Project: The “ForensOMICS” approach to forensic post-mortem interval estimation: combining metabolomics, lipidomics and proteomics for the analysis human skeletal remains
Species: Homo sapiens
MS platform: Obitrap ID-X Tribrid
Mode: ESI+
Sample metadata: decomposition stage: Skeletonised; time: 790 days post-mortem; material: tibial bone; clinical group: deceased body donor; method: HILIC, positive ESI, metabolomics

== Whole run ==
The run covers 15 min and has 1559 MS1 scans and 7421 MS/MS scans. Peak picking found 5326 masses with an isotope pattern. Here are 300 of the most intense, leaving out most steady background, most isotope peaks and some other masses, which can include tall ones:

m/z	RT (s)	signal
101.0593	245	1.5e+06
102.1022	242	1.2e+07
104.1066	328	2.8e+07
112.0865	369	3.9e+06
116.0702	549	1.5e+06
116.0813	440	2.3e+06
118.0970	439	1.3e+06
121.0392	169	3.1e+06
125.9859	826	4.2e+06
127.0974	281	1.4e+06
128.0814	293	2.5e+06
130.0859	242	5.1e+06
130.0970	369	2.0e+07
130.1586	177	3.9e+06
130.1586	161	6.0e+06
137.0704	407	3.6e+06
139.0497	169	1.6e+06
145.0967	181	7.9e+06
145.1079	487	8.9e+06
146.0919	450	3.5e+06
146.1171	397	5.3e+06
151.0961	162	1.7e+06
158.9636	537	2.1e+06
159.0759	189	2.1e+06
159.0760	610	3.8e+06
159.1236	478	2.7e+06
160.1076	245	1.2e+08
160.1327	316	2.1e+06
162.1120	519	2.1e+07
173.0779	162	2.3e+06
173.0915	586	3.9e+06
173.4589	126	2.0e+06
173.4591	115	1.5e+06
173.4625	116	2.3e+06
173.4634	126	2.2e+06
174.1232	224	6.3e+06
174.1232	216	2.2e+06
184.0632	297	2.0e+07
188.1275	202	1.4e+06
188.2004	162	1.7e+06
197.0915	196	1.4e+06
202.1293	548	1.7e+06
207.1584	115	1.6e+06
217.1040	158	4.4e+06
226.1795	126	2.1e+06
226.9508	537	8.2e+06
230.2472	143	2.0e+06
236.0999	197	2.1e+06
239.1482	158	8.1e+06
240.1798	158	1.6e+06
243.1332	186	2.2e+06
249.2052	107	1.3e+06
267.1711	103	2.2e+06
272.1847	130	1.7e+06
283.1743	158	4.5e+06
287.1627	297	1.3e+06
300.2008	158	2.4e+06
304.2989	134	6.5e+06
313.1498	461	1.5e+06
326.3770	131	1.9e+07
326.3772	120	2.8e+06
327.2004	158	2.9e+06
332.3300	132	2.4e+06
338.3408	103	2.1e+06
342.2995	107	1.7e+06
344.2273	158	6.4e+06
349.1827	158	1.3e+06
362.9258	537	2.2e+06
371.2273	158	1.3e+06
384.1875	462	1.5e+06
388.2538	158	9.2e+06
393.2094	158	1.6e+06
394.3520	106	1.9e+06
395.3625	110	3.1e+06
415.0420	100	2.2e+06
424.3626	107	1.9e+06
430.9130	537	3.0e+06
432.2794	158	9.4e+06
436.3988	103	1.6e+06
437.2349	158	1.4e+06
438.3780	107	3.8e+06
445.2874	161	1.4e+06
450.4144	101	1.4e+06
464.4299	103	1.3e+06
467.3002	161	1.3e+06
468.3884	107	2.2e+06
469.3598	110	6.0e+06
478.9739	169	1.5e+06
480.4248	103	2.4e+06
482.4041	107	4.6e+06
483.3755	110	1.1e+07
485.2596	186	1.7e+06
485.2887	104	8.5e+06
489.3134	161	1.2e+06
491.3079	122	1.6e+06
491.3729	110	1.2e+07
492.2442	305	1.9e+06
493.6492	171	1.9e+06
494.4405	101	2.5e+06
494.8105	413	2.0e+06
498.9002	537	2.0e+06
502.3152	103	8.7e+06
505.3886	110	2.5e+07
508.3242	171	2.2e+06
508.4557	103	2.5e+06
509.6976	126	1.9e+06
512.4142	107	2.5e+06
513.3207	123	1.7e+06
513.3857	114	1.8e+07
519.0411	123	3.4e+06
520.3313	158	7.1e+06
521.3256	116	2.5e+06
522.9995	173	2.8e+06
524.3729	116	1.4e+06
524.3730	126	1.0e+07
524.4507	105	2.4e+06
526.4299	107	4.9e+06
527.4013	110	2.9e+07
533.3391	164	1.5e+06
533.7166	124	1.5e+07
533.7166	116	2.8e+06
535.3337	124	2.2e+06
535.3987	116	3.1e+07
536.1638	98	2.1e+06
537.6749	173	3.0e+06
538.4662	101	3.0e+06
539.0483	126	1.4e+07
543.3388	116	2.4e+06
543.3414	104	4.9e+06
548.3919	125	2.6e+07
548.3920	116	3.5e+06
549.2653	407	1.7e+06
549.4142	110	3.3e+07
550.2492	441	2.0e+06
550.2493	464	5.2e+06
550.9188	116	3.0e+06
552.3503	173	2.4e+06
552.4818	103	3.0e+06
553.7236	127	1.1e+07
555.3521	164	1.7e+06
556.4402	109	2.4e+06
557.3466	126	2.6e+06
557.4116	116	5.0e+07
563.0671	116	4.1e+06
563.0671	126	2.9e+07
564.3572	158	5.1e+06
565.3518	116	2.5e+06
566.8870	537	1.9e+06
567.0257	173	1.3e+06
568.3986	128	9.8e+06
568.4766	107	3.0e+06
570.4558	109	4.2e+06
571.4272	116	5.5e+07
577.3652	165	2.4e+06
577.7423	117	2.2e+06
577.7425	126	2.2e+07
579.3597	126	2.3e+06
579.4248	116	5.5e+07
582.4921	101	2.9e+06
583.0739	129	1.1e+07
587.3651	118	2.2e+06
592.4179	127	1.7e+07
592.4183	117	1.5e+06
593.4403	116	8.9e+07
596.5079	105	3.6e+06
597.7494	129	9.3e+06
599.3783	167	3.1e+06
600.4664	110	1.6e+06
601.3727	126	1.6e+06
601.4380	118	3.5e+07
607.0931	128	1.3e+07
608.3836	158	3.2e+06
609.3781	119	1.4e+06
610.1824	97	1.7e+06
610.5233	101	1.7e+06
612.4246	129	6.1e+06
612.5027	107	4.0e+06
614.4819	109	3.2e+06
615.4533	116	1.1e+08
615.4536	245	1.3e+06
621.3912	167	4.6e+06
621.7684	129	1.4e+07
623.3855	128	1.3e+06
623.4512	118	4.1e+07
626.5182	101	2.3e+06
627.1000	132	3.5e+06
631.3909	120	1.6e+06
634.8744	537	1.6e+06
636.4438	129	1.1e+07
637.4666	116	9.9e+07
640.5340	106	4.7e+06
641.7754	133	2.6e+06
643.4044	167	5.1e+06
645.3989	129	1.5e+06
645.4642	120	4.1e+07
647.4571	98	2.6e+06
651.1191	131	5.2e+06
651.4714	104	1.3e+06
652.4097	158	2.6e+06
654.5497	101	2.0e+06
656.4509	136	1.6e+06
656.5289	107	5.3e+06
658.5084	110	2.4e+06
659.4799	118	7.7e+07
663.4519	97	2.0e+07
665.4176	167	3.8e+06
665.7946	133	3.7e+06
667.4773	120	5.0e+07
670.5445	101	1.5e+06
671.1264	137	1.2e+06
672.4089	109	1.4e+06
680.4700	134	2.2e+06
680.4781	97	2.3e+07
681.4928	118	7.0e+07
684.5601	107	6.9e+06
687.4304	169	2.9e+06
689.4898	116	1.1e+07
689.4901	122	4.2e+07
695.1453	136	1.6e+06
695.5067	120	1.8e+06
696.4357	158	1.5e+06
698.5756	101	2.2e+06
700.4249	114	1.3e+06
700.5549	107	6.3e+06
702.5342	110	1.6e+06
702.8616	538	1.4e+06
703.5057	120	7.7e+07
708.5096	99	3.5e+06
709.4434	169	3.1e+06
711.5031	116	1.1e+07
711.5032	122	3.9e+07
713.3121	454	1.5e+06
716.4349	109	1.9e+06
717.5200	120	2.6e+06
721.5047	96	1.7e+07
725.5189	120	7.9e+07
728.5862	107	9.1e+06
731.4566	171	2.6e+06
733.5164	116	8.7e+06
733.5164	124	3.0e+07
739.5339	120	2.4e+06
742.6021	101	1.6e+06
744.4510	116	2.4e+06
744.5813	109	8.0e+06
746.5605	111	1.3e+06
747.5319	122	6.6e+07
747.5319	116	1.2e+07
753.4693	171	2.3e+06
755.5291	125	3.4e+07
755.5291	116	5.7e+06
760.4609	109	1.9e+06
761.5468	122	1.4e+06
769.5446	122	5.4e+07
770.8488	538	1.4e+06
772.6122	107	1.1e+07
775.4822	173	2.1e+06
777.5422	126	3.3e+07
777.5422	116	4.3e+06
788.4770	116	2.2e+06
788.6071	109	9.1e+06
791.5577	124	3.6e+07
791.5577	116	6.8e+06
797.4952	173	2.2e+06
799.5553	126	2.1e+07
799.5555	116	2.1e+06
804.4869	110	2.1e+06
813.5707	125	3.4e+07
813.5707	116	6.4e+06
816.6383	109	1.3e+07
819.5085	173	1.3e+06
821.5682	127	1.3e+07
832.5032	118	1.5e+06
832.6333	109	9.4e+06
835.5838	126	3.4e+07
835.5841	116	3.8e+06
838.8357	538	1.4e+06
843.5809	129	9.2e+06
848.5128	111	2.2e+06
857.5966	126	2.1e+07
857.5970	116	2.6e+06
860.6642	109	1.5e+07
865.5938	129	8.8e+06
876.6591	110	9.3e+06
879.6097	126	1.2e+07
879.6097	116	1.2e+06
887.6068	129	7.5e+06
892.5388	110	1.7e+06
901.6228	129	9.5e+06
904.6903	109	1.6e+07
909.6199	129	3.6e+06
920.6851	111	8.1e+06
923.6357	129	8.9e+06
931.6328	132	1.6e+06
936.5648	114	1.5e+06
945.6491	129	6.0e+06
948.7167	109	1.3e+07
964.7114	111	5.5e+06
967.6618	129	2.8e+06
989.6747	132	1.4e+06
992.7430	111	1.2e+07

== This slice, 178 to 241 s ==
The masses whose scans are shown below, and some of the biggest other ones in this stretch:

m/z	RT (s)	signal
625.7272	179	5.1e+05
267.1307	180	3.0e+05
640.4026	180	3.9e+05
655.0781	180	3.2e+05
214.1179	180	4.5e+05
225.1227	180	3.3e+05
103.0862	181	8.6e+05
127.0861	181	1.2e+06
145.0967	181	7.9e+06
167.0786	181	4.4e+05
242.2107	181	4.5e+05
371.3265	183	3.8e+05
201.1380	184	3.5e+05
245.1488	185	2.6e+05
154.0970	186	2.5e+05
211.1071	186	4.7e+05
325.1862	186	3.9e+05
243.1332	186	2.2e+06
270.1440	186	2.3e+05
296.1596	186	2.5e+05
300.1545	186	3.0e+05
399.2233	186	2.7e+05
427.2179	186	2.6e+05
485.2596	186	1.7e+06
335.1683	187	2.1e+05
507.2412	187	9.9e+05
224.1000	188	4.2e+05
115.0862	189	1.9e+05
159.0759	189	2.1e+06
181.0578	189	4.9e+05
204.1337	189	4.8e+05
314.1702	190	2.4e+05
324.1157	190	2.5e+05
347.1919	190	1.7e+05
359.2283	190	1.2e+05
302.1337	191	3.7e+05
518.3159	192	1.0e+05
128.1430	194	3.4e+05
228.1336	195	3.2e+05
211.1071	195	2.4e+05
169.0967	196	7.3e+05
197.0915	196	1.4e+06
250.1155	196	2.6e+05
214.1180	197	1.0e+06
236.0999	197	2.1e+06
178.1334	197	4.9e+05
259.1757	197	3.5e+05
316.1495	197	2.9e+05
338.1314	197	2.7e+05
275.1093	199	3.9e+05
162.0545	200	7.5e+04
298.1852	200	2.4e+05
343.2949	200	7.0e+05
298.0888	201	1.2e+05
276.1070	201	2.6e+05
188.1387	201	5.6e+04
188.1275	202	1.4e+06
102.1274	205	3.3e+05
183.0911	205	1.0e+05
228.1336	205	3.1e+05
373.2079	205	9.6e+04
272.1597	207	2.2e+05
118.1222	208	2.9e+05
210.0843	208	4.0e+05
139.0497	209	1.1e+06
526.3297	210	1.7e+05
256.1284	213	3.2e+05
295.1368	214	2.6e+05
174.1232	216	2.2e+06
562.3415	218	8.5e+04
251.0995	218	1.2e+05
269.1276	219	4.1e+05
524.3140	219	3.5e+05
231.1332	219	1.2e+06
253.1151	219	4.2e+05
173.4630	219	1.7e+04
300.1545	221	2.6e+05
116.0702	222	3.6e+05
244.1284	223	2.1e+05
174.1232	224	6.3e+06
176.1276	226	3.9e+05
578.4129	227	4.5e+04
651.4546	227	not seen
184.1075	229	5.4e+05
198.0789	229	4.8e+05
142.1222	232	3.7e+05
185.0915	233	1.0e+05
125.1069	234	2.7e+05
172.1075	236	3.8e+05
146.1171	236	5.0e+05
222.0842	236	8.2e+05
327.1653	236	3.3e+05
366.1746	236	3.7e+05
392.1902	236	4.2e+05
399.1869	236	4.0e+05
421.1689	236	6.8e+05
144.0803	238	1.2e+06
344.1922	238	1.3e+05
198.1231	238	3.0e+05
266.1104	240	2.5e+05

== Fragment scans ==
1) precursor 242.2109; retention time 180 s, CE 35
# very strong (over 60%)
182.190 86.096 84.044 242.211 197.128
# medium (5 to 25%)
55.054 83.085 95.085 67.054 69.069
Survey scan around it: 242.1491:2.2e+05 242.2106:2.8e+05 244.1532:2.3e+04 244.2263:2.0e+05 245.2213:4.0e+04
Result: The ion is C14H28NO2+.
Assigned peaks:
55.054 = C4H7+
67.054 = C5H7+
69.069 = C5H9+
83.085 = C6H11+
84.044 = C4H6NO+
86.096 = C5H12N+
95.085 = C7H11+
182.190 = C12H24N+ (C2H4O2 lost)
242.211 = C14H28NO2+ precursor

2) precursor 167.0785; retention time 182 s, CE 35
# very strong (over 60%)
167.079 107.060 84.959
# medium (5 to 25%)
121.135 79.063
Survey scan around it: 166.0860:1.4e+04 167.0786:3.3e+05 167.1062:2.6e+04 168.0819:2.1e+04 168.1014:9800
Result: The ion is C6H12N2NaO2+. This ion alone may not settle the call.

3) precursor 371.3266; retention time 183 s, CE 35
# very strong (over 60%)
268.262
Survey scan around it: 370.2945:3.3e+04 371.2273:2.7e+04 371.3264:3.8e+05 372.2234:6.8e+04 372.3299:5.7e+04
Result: The ion is C21H43N2O3+.
Assigned peaks:
268.262 = C17H34NO+

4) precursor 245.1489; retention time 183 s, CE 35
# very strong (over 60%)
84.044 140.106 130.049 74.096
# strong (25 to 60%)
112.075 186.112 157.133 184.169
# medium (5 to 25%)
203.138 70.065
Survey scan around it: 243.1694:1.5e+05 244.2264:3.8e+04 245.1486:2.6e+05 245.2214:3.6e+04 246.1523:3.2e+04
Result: [M+H]+ of C11H20N2O4; a weak lead is 2-acetamido-5-(butylamino)-5-oxopentanoic acid, CCCCNC(=O)CCC(NC(C)=O)C(=O)O or something close to it.
Assigned peaks:
70.065 = C4H8N+
74.096 = C4H12N+
84.044 = C4H6NO+
112.075 = C6H10NO+
130.049 = C5H8NO3+
140.106 = C8H14NO+
157.133 = C8H17N2O+ (C3H4O3 lost)
186.112 = C9H16NO3+ (C2H5NO lost)
203.138 = C9H19N2O3+ (C2H2O lost)
Candidates for C11H20N2O4 [M+H]+, with the chance of each:
2-acetamido-5-(butylamino)-5-oxopentanoic acid, CCCCNC(=O)CCC(NC(C)=O)C(=O)O, p=0.36
CC(=O)NC(CCC(=O)NCC(C)C)C(=O)O (in silico), p=0.03
other, p=0.61

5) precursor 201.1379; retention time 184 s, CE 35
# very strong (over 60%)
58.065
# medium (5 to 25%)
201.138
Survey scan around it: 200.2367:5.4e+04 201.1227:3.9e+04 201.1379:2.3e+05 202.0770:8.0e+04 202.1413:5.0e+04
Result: The ion is C13H17N2+.
Assigned peaks:
58.065 = C3H8N+
201.138 = C13H17N2+ precursor
Candidates for C13H17N2 [M]+, with the chance of each:
2,2-dimethyl-1,3,4,5-tetrahydropyrido[4,3-b]indol-2-ium, C[N+]1(C)CCc2[nH]c3ccccc3c2C1, p=0.13
other, p=0.87

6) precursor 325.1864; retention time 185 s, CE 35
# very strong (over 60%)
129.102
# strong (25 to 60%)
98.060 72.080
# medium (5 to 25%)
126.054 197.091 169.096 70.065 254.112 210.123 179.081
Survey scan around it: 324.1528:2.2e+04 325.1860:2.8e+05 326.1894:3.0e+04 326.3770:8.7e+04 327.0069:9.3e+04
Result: Likely formula C15H24N4O4 ([M+H]+, ion C15H25N4O4+).
Assigned peaks:
70.065 = C4H8N+
72.080 = C4H10N+
98.060 = C5H8NO+
126.054 = C6H8NO2+
129.102 = C6H13N2O+
169.096 = C8H13N2O2+
179.081 = C9H11N2O2+
197.091 = C9H13N2O3+
210.123 = C10H16N3O2+
254.112 = C11H16N3O4+ (C4H9N lost)
Candidates for C15H24N4O4 [M+H]+, with the chance of each:
CC(NC(=O)C1CCCN1C=O)C(=O)NCC(=O)N1CCCC1 (in silico), p=0.16
other, p=0.84

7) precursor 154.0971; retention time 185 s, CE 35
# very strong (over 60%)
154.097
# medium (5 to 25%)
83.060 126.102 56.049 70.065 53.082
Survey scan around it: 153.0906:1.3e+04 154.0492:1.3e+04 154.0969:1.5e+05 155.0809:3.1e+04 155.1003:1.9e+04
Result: The ion is C7H12N3O+.
Assigned peaks:
56.049 = C3H6N+ (C4H6N2O lost)
70.065 = C4H8N+ (C3H4N2O lost)
83.060 = C4H7N2+ (C3H5NO lost)
126.102 = C6H12N3+ (CO lost)
154.097 = C7H12N3O+ precursor

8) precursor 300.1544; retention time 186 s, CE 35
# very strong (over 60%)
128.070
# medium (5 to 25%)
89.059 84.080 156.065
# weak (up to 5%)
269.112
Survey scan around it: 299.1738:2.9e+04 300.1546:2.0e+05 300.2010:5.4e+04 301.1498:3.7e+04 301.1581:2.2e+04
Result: Likely formula C13H21N3O5 ([M+H]+, ion C13H22N3O5+).
Assigned peaks:
84.080 = C5H10N+
89.059 = C4H9O2+
128.070 = C6H10NO2+
156.065 = C7H10NO3+
269.112 = C12H17N2O5+ (CH5N lost)

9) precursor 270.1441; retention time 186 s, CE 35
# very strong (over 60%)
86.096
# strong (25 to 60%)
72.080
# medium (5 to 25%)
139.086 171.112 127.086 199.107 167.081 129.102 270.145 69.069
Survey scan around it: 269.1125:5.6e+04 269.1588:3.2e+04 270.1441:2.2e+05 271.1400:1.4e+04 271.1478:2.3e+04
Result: Best ion formula, uncertain: C12H20N3O4+.
Assigned peaks:
69.069 = C5H9+
72.080 = C4H10N+
86.096 = C5H12N+
127.086 = C6H11N2O+
129.102 = C6H13N2O+
139.086 = C7H11N2O+
167.081 = C8H11N2O2+
171.112 = C8H15N2O2+ (C4H5NO2 lost)
199.107 = C9H15N2O3+ (C3H5NO lost)
270.145 = C12H20N3O4+ precursor

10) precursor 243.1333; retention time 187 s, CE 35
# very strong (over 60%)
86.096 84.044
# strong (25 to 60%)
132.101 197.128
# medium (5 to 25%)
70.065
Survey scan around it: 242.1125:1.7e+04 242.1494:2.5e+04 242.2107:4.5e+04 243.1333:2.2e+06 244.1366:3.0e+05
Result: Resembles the [M+H]+ spectrum of Pyroglutamylvaline (CC(C)C(NC(=O)C1CCC(=O)N1)C(=O)O, m/z 229.1183); the precursor differs by +CH2. So [M+H]+ of C11H18N2O4. Suggests one more CH2 (methylated form or homolog). Treat the relationship as a lead only.
Assigned peaks:
70.065 = C4H8N+
84.044 = C4H6NO+
86.096 = C5H12N+
132.101 = C6H14NO2+
197.128 = C10H17N2O2+ (CH2O2 lost)

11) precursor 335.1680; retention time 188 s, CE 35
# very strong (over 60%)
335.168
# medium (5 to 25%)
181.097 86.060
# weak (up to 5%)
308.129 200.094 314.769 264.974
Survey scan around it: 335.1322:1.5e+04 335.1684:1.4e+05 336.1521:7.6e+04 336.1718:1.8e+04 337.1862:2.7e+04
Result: Likely formula C14H24N4O4 ([M+Na]+, ion C14H24N4NaO4+). This ion alone may not settle the call.
Assigned peaks:
86.060 = C4H8NO+
181.097 = C9H13N2O2+
200.094 = C12H12N2O+•
335.168 = C14H24N4NaO4+ precursor

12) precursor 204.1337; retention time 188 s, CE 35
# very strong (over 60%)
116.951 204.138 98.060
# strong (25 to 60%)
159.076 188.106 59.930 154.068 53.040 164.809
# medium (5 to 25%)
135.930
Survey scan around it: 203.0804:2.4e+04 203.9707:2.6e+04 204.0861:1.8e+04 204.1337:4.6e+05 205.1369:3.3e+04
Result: Neutral losses: C2H7N to 159.076. No confident formula. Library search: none.

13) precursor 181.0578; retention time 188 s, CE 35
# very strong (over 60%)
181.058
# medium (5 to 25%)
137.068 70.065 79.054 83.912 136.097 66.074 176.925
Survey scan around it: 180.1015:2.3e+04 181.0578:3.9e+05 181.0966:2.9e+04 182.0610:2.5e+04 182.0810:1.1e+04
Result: The ion is C6H10N2NaO3+. This ion alone may not settle the call.
Assigned peaks:
70.065 = C4H8N+
79.054 = C6H7+
137.068 = C5H10N2NaO+ (CO2 lost)
181.058 = C6H10N2NaO3+ precursor

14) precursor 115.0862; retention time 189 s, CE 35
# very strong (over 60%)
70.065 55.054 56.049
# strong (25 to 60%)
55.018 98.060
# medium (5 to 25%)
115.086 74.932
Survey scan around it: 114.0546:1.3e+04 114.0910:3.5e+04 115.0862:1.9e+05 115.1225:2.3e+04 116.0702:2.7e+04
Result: Likely formula C5H10N2O ([M+H]+, ion C5H11N2O+).
Assigned peaks:
55.018 = C3H3O+ (C2H8N2 lost)
55.054 = C4H7+ (CH4N2O lost)
56.049 = C3H6N+ (C2H5NO lost)
70.065 = C4H8N+ (CH3NO lost)
98.060 = C5H8NO+ (NH3 lost)
115.086 = C5H11N2O+ precursor
Candidates for C5H10N2O [M+H]+, with the chance of each:
6-aminopiperidin-2-one, NC1CCCC(=O)N1, p=0.06
5-(aminomethyl)pyrrolidin-2-one, NCC1CCC(=O)N1, p=0.04
5-aminopiperidin-2-one, NC1CCC(=O)NC1, p=0.04
other, p=0.86

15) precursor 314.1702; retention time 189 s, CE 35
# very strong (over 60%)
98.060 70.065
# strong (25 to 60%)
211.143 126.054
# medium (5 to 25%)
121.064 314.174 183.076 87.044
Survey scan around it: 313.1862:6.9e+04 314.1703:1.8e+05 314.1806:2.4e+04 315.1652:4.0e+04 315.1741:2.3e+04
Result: Likely formula C14H23N3O5 ([M+H]+, ion C14H24N3O5+).
Assigned peaks:
70.065 = C4H8N+
87.044 = C4H7O2+
98.060 = C5H8NO+
121.064 = C8H9O+
126.054 = C6H8NO2+
183.076 = C8H11N2O3+
211.143 = C11H19N2O2+
Candidates for C14H23N3O5 [M+H]+, with the chance of each:
CC(C)CC(NC(=O)C1CCCN1C=O)C(=O)NCC(=O)O (in silico), p=0.08
CCC(C)C(NC(=O)C1CCCN1C=O)C(=O)NCC(=O)O (in silico), p=0.08
other, p=0.84

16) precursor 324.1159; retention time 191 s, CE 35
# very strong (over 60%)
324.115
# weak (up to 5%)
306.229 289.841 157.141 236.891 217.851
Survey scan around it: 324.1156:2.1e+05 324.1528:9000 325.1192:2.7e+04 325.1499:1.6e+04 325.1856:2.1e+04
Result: The ion is C12H19N3NaO6+. This ion alone may not settle the call.

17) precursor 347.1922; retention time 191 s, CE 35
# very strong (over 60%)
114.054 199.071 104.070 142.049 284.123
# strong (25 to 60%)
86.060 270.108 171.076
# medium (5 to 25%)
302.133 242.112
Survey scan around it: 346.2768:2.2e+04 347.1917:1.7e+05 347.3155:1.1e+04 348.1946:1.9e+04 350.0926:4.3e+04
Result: Neutral losses: C2H7N to 302.133. No confident formula. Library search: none.

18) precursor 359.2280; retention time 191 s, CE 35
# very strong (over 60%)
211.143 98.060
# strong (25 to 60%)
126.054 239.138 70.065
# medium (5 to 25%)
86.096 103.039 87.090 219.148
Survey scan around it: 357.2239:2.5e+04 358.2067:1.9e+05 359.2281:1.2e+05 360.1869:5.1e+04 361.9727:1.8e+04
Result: Ranked ion formulas (unconfirmed): C16H31N4O5+, score 0.67. Top candidate: [M+H]+ of C16H30N4O5. Assuming C16H31N4O5+: fragments: 239.138 C12H19N2O3+, 219.148 C13H19N2O+, 211.143 C11H19N2O2+, 126.054 C6H8NO2+, 103.039 C4H7O3+, 98.060 C5H8NO+, 86.096 C5H12N+, 70.065 C4H8N+. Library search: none.

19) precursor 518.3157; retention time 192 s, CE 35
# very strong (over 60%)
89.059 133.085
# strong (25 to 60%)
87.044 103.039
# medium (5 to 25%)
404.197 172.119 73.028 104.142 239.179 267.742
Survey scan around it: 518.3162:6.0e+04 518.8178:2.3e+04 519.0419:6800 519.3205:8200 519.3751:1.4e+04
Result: Likely formula C22H44O12 ([M+NH4]+, ion C22H48NO12+).
Assigned peaks:
73.028 = C3H5O2+
87.044 = C4H7O2+
89.059 = C4H9O2+
103.039 = C4H7O3+
133.085 = C6H13O3+
239.179 = C18H23+
Candidates, with the chance of each:
COC(=O)CCOCCOCCOCCOCCOCCOCCOCCOCCOCCO as [M+NH4]+, p=0.10
OCCOCCOCCOCCOCCOC=COCCOCCOCCOCCOCCO as [M+NH4]+ (in silico), p=0.07
NOCCOCCOCCOCCOCCOCCOCCOCCOCCOCCOCCO as [M+H]+, p=0.03
other, p=0.80

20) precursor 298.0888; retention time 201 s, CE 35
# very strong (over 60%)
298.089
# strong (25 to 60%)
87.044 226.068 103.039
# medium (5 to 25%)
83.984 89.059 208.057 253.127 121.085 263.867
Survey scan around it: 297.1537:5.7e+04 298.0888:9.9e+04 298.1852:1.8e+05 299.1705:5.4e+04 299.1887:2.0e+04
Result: The ion is C11H17NNaO7+. This scan alone may not settle the call. The spectrum may be mixed.
Assigned peaks:
83.984 = C3O3+•
87.044 = C4H7O2+
89.059 = C4H9O2+
103.039 = C4H7O3+
121.085 = C5H13O3+
208.057 = C8H11NNaO4+ (C3H6O3 lost)
226.068 = C8H13NNaO5+ (C3H4O2 lost)
298.089 = C11H17NNaO7+ precursor
Candidates for C11H17NO7 [M+Na]+, with the chance of each:
CC(O)=NC1C2OCC(O2)C(O)C1OC(C)C(=O)O, p=0.11
CC(=O)NC1C2COC(O2)C(O)C1OC(C)C(=O)O, p=0.05
other, p=0.84

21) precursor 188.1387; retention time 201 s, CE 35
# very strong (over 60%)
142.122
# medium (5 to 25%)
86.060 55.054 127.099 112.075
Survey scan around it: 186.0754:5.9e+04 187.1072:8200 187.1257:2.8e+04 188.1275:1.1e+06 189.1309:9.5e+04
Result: Likely formula C8H17N3O2 ([M+H]+, ion C8H18N3O2+). The spectrum may be mixed.

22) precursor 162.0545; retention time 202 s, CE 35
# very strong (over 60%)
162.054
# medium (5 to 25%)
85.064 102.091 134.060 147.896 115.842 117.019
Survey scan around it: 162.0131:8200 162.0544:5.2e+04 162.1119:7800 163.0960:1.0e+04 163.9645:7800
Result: The ion is C9H8NO2+. This scan alone may not settle the call.

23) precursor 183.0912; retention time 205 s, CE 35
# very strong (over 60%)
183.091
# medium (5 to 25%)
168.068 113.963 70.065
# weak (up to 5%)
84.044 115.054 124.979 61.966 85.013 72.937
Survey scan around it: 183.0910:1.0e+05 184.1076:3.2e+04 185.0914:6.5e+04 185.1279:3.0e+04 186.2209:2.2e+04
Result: Likely formula C12H10N2 ([M+H]+, ion C12H11N2+).

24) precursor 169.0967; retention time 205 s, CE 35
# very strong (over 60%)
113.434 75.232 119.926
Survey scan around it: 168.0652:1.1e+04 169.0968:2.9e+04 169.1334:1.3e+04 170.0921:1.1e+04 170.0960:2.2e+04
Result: Best ion formula, uncertain: C8H13N2O2+. This scan alone may not settle the call. Much of the strong signal is not assigned to this ion.

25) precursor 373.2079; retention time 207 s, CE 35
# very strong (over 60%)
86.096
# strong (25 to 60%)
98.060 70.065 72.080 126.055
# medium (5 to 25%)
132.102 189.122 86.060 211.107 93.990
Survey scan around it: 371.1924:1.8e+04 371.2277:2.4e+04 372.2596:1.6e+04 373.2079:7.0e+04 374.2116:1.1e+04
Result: Ranked ion formulas (unconfirmed): C14H34N2O7P+, score 0.10. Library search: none.

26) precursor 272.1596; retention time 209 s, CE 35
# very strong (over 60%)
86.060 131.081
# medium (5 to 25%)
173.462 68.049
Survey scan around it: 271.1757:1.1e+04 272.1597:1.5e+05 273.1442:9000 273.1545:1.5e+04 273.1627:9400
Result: Likely formula C12H21N3O4 ([M+H]+, ion C12H22N3O4+).
Assigned peaks:
68.049 = C4H6N+
86.060 = C4H8NO+
131.081 = C5H11N2O2+

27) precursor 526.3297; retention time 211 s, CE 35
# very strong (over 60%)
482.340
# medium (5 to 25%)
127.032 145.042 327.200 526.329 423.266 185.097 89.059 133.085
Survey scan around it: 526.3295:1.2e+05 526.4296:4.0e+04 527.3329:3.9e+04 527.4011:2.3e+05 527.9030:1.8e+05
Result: Neutral losses: CO2 to 482.340. Ranked ion formulas (unconfirmed): C27H48N3O5S+, score 0.10. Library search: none.

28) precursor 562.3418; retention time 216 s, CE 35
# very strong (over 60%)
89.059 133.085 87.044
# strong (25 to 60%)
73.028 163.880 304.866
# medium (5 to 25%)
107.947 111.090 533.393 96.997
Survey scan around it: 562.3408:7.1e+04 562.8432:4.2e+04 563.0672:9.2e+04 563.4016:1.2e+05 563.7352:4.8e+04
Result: Likely formula C24H48O13 ([M+NH4]+, ion C24H52NO13+). This scan alone may not settle the call.
Assigned peaks:
73.028 = C3H5O2+
87.044 = C4H7O2+
89.059 = C4H9O2+
133.085 = C6H13O3+
Candidates for C24H48O13 [M+NH4]+, with the chance of each:
COC(=O)CCOCCOCCOCCOCCOCCOCCOCCOCCOCCOCCO, p=0.33
O=C(O)CCCOCCOCCOCCOCCOCCOCCOCCOCCOCCOCCO (in silico), p=0.03
other, p=0.64

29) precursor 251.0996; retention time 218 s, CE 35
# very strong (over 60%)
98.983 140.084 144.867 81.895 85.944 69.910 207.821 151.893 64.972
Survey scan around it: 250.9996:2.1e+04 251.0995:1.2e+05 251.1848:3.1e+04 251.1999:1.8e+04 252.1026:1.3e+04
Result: The ion is C10H16N2NaO4+. This ion alone may not settle the call. Much of the strong signal is not assigned to this ion.

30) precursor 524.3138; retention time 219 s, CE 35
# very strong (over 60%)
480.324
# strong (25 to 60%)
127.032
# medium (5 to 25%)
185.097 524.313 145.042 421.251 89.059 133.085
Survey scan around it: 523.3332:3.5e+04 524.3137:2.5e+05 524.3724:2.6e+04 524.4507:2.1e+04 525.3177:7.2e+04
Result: Neutral losses: CO2 to 480.324. Ranked ion formulas (unconfirmed): C27H46N3O5S+, score 0.55. Top candidate: [M+H]+ of C27H45N3O5S. Assuming C27H46N3O5S+: assigned product ions: 480.324 C26H46N3O3S+, 421.251 C23H37N2O3S+, 145.042 C5H9N2OS+, 127.032 C5H7N2S+. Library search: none.

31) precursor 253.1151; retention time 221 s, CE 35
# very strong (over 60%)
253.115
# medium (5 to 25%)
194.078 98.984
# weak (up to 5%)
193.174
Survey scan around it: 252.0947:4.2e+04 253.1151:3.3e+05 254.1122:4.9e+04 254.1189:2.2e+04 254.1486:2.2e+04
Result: Best ion formula, uncertain: C10H18N2NaO4+.
Assigned peaks:
194.078 = C8H13NNaO3+ (C2H5NO lost)
253.115 = C10H18N2NaO4+ precursor

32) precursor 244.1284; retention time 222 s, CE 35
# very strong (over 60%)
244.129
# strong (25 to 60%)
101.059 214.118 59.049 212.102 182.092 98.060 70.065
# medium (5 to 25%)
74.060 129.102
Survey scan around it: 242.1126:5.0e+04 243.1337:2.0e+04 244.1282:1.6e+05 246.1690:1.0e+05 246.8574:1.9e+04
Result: Likely formula C10H17N3O4 ([M+H]+, ion C10H18N3O4+).
Assigned peaks:
59.049 = C3H7O+
70.065 = C4H8N+
74.060 = C3H8NO+
98.060 = C5H8NO+
101.059 = C5H9O2+
129.102 = C6H13N2O+
182.092 = C8H12N3O2+ (C2H6O2 lost)
212.102 = C9H14N3O3+ (CH4O lost)
214.118 = C9H16N3O3+ (CH2O lost)
244.129 = C10H18N3O4+ precursor

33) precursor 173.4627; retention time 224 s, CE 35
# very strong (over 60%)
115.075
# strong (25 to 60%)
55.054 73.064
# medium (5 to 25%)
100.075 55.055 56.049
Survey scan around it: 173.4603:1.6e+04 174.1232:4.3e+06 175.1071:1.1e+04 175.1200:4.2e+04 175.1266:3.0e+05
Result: No confident formula. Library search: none. The spectrum may be mixed.

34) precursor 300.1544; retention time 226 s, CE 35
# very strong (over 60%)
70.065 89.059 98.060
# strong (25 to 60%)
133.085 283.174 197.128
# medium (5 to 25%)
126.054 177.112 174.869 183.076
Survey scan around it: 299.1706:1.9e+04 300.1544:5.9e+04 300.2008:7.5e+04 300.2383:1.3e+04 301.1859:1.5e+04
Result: Likely formula C13H21N3O5 ([M+H]+, ion C13H22N3O5+). The spectrum may be mixed.
Assigned peaks:
70.065 = C4H8N+
89.059 = C4H9O2+
98.060 = C5H8NO+
126.054 = C6H8NO2+
133.085 = C6H13O3+
177.112 = C8H17O4+
183.076 = C8H11N2O3+
197.128 = C10H17N2O2+
Candidates for C13H21N3O5 [M+H]+, with the chance of each:
CC(C)C(NC(=O)C1CCCN1C=O)C(=O)NCC(=O)O (in silico), p=0.14
CC(C)C(NC(=O)CNC(=O)C1CCCN1C=O)C(=O)O (in silico), p=0.07
other, p=0.79

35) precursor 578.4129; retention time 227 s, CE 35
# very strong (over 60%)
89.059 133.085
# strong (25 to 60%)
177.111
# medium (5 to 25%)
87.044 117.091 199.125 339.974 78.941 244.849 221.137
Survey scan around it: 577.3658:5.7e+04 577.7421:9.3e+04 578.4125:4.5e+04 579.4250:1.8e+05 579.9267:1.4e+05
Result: No confident formula. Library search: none. The spectrum may be mixed.

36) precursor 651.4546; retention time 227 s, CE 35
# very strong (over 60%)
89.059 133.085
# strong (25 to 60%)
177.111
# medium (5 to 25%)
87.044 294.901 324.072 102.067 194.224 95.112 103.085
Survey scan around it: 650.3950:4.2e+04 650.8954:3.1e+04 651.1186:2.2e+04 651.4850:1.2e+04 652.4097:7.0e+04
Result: No confident formula. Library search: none.

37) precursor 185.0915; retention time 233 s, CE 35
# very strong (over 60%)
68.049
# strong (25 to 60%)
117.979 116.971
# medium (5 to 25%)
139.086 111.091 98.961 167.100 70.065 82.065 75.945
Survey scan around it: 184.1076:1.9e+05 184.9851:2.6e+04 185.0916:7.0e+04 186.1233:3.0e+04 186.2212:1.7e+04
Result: Best ion formula, uncertain: C8H13N2O3+.
Assigned peaks:
68.049 = C4H6N+
70.065 = C4H8N+
82.065 = C5H8N+
111.091 = C6H11N2+ (C2H2O3 lost)
139.086 = C7H11N2O+ (CH2O2 lost)
Candidates for C8H12N2O3 [M+H]+, with the chance of each:
CC(NC(=O)C1CC=CN1)C(=O)O (in silico), p=0.15
S,R,R-cyclo(Ala, OHPro), CC1N=C(O)C2CC(O)CN2C1=O, p=0.04
NC1CC2CCC(C(=O)O)N2C1=O, p=0.04
other, p=0.77

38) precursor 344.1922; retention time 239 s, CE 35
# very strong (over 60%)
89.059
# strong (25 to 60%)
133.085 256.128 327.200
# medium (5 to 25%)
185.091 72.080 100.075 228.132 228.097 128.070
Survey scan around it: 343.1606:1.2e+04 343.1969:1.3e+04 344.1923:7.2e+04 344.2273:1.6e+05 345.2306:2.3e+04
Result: No confident formula. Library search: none. The spectrum may be mixed.

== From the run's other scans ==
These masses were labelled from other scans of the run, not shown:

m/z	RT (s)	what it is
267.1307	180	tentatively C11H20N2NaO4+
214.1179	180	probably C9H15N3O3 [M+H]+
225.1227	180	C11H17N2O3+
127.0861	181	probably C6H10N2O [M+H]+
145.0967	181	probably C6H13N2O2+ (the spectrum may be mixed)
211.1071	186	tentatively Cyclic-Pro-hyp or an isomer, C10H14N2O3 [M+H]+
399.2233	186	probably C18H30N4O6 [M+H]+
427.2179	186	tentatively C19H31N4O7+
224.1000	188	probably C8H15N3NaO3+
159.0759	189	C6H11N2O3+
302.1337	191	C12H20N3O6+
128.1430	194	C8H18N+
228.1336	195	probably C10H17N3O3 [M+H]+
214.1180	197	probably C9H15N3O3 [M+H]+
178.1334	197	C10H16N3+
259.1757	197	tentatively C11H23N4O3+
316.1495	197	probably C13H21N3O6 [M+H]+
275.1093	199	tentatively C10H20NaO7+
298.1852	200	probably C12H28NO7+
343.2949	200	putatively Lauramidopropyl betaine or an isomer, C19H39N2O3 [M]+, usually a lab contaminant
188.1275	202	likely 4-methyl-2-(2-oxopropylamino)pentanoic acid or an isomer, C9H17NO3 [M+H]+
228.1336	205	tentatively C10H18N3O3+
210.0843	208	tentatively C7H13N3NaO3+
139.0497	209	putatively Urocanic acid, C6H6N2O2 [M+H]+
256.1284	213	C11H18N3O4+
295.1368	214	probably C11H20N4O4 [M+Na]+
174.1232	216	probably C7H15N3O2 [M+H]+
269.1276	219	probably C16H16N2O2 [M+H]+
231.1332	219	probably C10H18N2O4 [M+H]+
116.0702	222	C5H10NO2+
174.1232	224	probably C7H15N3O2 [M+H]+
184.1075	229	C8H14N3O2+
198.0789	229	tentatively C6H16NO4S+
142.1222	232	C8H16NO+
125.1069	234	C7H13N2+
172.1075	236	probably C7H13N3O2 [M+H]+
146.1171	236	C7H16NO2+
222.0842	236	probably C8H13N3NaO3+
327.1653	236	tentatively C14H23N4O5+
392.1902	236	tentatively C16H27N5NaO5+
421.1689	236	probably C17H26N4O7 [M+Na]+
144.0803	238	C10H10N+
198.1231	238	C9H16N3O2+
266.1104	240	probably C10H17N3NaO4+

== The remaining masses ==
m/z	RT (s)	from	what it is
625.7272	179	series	probably an ethoxylated polymer, one of a series with steps of C2H4O
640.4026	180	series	probably an ethoxylated polymer, one of a series with steps of C2H4O
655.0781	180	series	probably an ethoxylated polymer, one of a series with steps of C2H4O
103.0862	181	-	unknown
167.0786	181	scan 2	probably C6H12N2NaO2+
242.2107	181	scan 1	C14H28NO2+
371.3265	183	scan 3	C21H43N2O3+
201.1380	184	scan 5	C13H17N2+
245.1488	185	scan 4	tentatively 2-acetamido-5-(butylamino)-5-oxopentanoic acid or an isomer, C11H20N2O4 [M+H]+
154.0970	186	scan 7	C7H12N3O+
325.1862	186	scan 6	probably C15H24N4O4 [M+H]+
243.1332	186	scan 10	probably C11H18N2O4 [M+H]+
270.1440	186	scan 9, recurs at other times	tentatively C12H20N3O4+ (perhaps background, or a peak's tail)
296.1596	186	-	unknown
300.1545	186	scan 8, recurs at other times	probably C13H21N3O5 [M+H]+ (perhaps background, or a peak's tail)
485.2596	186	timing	probably [2M+H]+ of the molecule that gives 243.1332 (C11H18N2O4)
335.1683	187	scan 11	probably C14H24N4O4 [M+Na]+
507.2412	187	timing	probably [2M+Na]+ of the molecule that gives 243.1332 (C11H18N2O4)
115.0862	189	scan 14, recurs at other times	probably C5H10N2O [M+H]+ (perhaps background, or a peak's tail)
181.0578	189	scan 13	probably C6H10N2NaO3+
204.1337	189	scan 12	unknown
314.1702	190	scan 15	probably C14H23N3O5 [M+H]+
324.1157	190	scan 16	probably C12H19N3NaO6+
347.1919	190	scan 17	unknown
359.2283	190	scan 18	unknown
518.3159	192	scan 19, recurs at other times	probably C22H44O12 [M+NH4]+ (perhaps background, or a peak's tail)
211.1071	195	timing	probably [M+H-NH3]+ of the molecule that gives 228.1336 (C10H17N3O3)
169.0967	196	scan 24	tentatively C8H13N2O2+ (the spectrum may be mixed)
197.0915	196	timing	probably [M+H-NH3]+ of the molecule that gives 214.1180 (C9H15N3O3)
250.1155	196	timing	probably [M+Na]+ of the molecule that gives 228.1336 (C10H17N3O3)
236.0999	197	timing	probably [M+Na]+ of the molecule that gives 214.1180 (C9H15N3O3)
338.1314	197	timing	probably [M+Na]+ of the molecule that gives 316.1495 (C13H21N3O6)
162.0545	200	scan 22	probably C9H8NO2+
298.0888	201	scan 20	probably C11H17NNaO7+ (the spectrum may be mixed)
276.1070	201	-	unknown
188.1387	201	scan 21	probably C8H17N3O2 [M+H]+ (the spectrum may be mixed)
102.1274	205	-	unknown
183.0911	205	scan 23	probably C12H10N2 [M+H]+
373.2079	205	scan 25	unknown
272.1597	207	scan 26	probably C12H21N3O4 [M+H]+
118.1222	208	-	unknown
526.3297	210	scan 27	unknown
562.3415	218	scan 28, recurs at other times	probably C24H48O13 [M+NH4]+ (perhaps background, or a peak's tail)
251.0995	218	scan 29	probably C10H16N2NaO4+ (the spectrum may be mixed)
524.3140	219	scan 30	unknown
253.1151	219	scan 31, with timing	probably [M+Na]+ of the molecule that gives 231.1332 (C10H18N2O4)
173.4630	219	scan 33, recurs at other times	unknown (perhaps background, or a peak's tail)
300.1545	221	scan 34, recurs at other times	probably C13H21N3O5 [M+H]+ (the spectrum may be mixed) (perhaps background, or a peak's tail)
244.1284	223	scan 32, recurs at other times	probably C10H17N3O4 [M+H]+ (perhaps background, or a peak's tail)
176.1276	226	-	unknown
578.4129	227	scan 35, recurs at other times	unknown (perhaps background, or a peak's tail)
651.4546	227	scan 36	unknown
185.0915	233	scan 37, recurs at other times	tentatively C8H13N2O3+ (perhaps background, or a peak's tail)
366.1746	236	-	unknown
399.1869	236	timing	probably [M+H]+ of the molecule that gives 421.1689 (C17H26N4O7)
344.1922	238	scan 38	unknown

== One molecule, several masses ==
- At 186 s, 3 masses probably come from one molecule, C11H18N2O4: 243.1332 [M+H]+, 485.2596 [2M+H]+ and 507.2412 [2M+Na]+.
- At 195 s, 3 masses probably come from one molecule, C10H17N3O3: 228.1336 [M+H]+, 250.1155 [M+Na]+ and 211.1071 [M+H-NH3]+.
- At 197 s, 3 masses probably come from one molecule, C9H15N3O3: 214.1180 [M+H]+, 236.0999 [M+Na]+ and 197.0915 [M+H-NH3]+.
- At 197 s, 2 masses probably come from one molecule, C13H21N3O6: 316.1495 [M+H]+ and 338.1314 [M+Na]+.
- At 219 s, 2 masses probably come from one molecule, C10H18N2O4: 231.1332 [M+H]+ and 253.1151 [M+Na]+.
- At 236 s, 2 masses probably come from one molecule, C17H26N4O7: 421.1689 [M+Na]+ and 399.1869 [M+H]+.